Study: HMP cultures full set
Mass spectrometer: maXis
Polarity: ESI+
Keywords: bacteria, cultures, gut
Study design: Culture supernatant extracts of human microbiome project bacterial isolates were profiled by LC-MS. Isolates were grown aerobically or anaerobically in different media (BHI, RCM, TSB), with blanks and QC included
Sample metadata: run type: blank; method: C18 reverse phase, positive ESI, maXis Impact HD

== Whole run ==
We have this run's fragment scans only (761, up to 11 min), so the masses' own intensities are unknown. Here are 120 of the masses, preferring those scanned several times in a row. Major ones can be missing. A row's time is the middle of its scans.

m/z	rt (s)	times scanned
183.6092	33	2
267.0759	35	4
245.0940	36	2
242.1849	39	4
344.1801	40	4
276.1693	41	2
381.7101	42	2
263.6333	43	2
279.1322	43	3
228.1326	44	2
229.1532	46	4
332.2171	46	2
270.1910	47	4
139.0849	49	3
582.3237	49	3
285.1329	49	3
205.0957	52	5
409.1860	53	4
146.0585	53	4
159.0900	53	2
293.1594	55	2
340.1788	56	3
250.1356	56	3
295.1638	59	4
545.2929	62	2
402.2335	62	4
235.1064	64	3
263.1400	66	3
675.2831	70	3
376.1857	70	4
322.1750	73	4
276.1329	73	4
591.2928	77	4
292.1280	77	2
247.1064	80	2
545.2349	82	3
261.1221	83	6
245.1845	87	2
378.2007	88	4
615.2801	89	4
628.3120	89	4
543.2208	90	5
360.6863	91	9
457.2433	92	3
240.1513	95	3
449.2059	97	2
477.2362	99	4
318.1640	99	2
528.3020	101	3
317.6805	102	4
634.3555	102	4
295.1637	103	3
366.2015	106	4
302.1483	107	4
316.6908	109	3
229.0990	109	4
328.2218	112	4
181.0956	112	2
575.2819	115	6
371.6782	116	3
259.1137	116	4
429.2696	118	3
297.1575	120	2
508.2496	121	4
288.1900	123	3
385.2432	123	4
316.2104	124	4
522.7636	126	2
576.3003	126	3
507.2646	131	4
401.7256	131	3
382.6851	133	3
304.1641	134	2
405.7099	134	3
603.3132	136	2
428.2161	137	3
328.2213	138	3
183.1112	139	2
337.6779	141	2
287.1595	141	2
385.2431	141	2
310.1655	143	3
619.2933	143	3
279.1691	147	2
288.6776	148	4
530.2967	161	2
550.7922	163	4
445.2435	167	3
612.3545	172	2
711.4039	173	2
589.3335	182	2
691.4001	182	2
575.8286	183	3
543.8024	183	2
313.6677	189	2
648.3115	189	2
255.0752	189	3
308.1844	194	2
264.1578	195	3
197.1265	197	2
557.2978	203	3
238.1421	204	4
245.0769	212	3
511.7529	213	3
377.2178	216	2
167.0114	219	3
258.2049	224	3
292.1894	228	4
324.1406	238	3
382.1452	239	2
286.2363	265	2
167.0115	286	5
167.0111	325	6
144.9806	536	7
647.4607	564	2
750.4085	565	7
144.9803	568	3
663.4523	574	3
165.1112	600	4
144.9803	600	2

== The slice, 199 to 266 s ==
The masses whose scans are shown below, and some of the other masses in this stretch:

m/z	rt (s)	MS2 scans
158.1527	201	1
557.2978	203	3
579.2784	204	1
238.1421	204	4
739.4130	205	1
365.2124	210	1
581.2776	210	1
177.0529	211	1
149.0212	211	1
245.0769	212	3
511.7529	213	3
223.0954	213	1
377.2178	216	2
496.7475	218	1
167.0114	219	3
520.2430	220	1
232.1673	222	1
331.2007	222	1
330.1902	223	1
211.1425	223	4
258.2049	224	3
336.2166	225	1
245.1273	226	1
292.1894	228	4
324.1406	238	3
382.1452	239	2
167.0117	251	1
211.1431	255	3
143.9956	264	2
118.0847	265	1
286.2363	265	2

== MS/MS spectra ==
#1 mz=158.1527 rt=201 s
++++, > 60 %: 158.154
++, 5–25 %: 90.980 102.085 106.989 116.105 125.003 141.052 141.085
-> Tentative composition C9H20NO+. A better scan would help confirm this.

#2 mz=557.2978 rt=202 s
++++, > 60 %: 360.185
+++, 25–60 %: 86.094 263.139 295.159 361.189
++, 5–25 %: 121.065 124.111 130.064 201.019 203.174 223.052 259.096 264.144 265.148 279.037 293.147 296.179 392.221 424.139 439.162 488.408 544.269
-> Tentative composition C29H41N4O7+. A better scan would help confirm this. Confidence 0.80.
Assigned peaks:
- m/z 439.162 C24H25NO7+•
- m/z 392.221 C25H30NO3+
- m/z 296.179 C11H26N3O6+
- m/z 295.159 C10H23N4O6+
- m/z 263.139 C14H19N2O3+
- m/z 203.174 C10H23N2O2+
- m/z 130.064 C9H8N+
- m/z 124.111 C8H14N+
- m/z 121.065 C8H9O+

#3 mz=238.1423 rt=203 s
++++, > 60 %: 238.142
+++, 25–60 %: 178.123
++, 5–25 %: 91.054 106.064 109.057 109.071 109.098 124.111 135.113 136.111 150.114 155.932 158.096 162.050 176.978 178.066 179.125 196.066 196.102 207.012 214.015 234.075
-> Composition C13H20NO3+; not identified further. A better scan would help confirm this.

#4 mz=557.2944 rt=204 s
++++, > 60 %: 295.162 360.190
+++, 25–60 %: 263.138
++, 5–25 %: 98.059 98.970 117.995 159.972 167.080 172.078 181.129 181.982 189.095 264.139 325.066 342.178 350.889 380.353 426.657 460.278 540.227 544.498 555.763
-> Tentative composition C29H41N4O7+. A better scan would help confirm this. Confidence 0.80.
Assigned peaks:
- m/z 460.278 C25H38N3O5+ (C4H3NO2 lost)
- m/z 360.190 C19H26N3O4+
- m/z 342.178 C19H24N3O3+
- m/z 325.066 C16H11N3O5+•
- m/z 263.138 C14H19N2O3+
- m/z 181.129 C5H17N4O3+
- m/z 167.080 C8H11N2O2+
- m/z 98.059 C5H8NO+

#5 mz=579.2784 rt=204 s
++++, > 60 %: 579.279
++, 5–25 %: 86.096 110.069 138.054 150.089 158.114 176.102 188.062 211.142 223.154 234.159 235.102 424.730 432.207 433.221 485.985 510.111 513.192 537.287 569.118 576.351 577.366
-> C29H40N4NaO7+; most likely C29H40N4O7 as [M+Na]+. No structure assigned. This ion alone may not settle the call. Confidence 0.75.
Assigned peaks:
- m/z 579.279 precursor
- m/z 432.207 C20H31N3NaO6+
- m/z 211.142 C9H20N2NaO2+
- m/z 188.062 C15H8+•
- m/z 176.102 C6H14N3O3+
- m/z 150.089 C7H13NNaO+
- m/z 138.054 C7H8NO2+
- m/z 110.069 C3H9N3Na+
- m/z 86.096 C5H12N+

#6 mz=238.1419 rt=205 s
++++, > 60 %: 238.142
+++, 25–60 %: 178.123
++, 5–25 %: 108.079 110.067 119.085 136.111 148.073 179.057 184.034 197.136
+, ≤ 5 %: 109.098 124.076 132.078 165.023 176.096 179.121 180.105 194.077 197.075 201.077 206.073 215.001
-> C13H20NO3+; most likely C13H19NO3 as [M+H]+. No structure assigned. A better scan would help confirm this. Confidence 0.79.
Assigned peaks:
- m/z 238.142 precursor
- m/z 178.123 C11H16NO+ (C2H4O2 lost)
- m/z 136.111 C9H14N+
- m/z 124.076 C7H10NO+
- m/z 119.085 C9H11+

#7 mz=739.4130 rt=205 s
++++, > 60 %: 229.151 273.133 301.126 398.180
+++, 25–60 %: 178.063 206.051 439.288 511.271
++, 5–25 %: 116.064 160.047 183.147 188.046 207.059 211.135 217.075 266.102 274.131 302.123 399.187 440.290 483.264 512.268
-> C37H55N8O8+; most likely C37H54N8O8 as [M+H]+. No structure assigned. A better scan would help confirm this. Confidence 0.77.
Assigned peaks:
- m/z 512.268 C23H38N5O8+
- m/z 217.075 C15H9N2+
- m/z 178.063 C10H10O3+•

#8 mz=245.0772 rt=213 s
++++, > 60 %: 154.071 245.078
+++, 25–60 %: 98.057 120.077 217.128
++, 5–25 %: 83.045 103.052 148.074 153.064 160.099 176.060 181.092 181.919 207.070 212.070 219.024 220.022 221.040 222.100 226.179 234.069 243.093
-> Tentative composition C12H14NaO4+. A better scan would help confirm this.

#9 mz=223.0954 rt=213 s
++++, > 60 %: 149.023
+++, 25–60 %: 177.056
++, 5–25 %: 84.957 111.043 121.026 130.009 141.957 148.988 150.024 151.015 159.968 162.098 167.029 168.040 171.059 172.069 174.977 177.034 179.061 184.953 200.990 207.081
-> [M+H]+ of C12H14O4, probably Diethyl phthalate, CCOC(=O)c1ccccc1C(=O)OCC. A better scan would help confirm this. Confidence 0.78.
Possible structures for C12H14O4 [M+H]+ (probability):
- 78% Diethyl phthalate, CCOC(=O)c1ccccc1C(=O)OCC
- 22% other
Assigned peaks:
- m/z 168.040 C8H8O4+•
- m/z 149.023 C8H5O3+ (C4H10O lost)
- m/z 111.043 C6H7O2+

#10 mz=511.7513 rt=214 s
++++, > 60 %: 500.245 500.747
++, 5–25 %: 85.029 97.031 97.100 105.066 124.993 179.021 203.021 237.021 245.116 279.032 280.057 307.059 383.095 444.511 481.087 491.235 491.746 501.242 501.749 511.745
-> Fragments with one fitting formula: 97.100 C7H13+, 85.029 C4H5O2+. Formula: undetermined. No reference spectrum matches.

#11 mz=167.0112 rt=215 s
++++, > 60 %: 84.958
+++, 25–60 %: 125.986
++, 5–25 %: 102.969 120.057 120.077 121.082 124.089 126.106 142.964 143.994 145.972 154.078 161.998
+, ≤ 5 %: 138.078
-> Reads as inorganic or metal-containing ion. Confidence 0.80.

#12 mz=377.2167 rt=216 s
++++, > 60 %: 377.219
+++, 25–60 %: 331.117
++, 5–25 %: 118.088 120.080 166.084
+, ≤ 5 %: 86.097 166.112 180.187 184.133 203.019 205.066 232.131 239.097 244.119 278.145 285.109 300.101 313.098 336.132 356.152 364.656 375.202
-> Tentative composition C22H30N2NaO2+. This ion alone may not settle the call.

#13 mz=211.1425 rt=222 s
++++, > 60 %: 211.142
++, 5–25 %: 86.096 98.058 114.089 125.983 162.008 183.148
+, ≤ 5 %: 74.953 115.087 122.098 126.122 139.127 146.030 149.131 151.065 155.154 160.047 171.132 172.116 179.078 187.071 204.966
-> Composition C11H19N2O2+; not identified further. A better scan would help confirm this.

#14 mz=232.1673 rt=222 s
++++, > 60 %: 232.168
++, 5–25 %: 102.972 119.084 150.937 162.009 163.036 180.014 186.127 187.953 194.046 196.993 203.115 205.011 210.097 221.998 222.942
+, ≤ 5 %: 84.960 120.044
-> Tentative composition C13H23NNaO+. This ion alone may not settle the call.

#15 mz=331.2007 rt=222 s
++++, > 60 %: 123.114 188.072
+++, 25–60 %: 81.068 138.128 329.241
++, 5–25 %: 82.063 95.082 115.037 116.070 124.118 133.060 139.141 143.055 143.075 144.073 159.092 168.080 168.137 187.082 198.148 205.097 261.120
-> Composition C19H27N2O3+; not identified further. A better scan would help confirm this.

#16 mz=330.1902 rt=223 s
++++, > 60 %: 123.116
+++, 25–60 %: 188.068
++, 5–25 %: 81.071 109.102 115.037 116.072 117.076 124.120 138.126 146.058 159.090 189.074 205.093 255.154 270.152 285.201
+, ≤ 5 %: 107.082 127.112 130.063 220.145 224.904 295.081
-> Tentative composition C16H28NO6+. Confidence 0.57.
Assigned peaks:
- m/z 127.112 C8H15O+
- m/z 123.116 C9H15+

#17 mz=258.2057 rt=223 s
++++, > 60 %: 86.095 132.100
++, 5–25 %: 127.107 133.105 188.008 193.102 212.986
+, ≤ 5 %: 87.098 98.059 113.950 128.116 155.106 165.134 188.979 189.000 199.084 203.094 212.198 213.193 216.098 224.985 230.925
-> C14H28NO3+; most likely C14H27NO3 as [M+H]+. No structure assigned. Confidence 0.87. Class: Carboxylic acids and derivatives. A better scan would help confirm this.
Assigned peaks:
- m/z 155.106 C9H15O2+
- m/z 132.100 C6H14NO2+
- m/z 86.095 C5H12N+

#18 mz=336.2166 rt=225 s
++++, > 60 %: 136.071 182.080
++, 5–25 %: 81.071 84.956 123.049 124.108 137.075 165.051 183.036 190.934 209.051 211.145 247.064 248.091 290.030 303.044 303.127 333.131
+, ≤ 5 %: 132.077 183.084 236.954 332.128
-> [M+H]+ of C19H29NO4; probably C10:0 N-Acyl Tyrosine, CCCCCCCCCC(=O)NC(Cc1ccc(O)cc1)C(=O)O or a near isomer. Much of the strong signal is not assigned to this ion.

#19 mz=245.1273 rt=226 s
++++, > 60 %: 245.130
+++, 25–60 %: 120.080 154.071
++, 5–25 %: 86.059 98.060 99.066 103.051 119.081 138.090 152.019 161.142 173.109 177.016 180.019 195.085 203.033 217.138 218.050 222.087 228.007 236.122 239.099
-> C14H17N2O2+; most likely C14H16N2O2 as [M+H]+. No structure assigned.

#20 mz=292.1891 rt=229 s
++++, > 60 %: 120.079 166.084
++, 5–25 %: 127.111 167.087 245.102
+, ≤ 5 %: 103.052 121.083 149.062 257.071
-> Composition C17H26NO3+; not identified further. A better scan would help confirm this. Confidence 0.96.
Assigned peaks:
- m/z 127.111 C8H15O+

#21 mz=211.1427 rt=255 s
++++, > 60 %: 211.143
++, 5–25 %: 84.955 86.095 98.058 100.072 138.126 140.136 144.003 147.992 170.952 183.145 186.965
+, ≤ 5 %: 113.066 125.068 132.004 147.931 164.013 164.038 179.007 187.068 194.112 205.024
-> Composition C11H19N2O2+; not identified further. A better scan would help confirm this.

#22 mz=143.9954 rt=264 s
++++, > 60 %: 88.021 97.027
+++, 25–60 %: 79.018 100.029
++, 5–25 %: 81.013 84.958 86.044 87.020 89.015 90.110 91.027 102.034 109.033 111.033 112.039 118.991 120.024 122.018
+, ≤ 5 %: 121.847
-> Fragments with one fitting formula: 79.018 C5H3O+. Formula: undetermined. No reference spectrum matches.

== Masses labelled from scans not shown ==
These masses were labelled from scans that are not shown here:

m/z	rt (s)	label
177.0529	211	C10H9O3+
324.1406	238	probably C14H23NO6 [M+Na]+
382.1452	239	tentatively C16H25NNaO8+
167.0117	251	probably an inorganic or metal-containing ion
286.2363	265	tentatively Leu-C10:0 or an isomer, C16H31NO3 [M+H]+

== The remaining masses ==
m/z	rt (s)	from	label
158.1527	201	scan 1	tentatively C9H20NO+
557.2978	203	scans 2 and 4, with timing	probably [M+H]+ of the molecule that gives 579.2784 (C29H40N4O7)
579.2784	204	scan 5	probably C29H40N4O7 [M+Na]+
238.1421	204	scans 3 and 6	probably C13H19NO3 [M+H]+
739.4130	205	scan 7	probably C37H54N8O8 [M+H]+
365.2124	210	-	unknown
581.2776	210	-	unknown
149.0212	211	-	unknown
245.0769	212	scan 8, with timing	probably [M+Na]+ of the molecule that gives 223.0954 (likely Diethyl phthalate), usually a lab contaminant
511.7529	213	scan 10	unknown
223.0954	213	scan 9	likely Diethyl phthalate, C12H14O4 [M+H]+, usually a lab contaminant
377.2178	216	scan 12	tentatively C22H30N2NaO2+
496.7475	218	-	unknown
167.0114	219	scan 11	probably an inorganic or metal-containing ion
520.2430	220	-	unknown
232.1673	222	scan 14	tentatively C13H23NNaO+
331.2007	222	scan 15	probably C19H27N2O3+
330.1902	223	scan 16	tentatively C16H28NO6+
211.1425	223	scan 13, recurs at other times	probably C11H19N2O2+ (perhaps background, or a peak's tail)
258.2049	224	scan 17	probably C14H27NO3 [M+H]+
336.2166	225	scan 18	likely C10:0 N-Acyl Tyrosine or an isomer, C19H29NO4 [M+H]+ (the spectrum may be mixed)
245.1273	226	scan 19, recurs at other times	probably C14H16N2O2 [M+H]+ (perhaps background, or a peak's tail)
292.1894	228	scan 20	probably C17H26NO3+
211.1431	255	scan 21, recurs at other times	probably C11H19N2O2+ (perhaps background, or a peak's tail)
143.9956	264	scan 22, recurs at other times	unknown (perhaps background, or a peak's tail)
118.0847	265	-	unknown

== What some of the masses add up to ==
- At 204 s, 2 masses probably come from one molecule, C29H40N4O7: 579.2784 [M+Na]+ and 557.2978 [M+H]+.
- At 213 s, 2 masses probably come from one molecule, likely Diethyl phthalate (C12H14O4), usually a lab contaminant: 223.0954 [M+H]+ and 245.0769 [M+Na]+.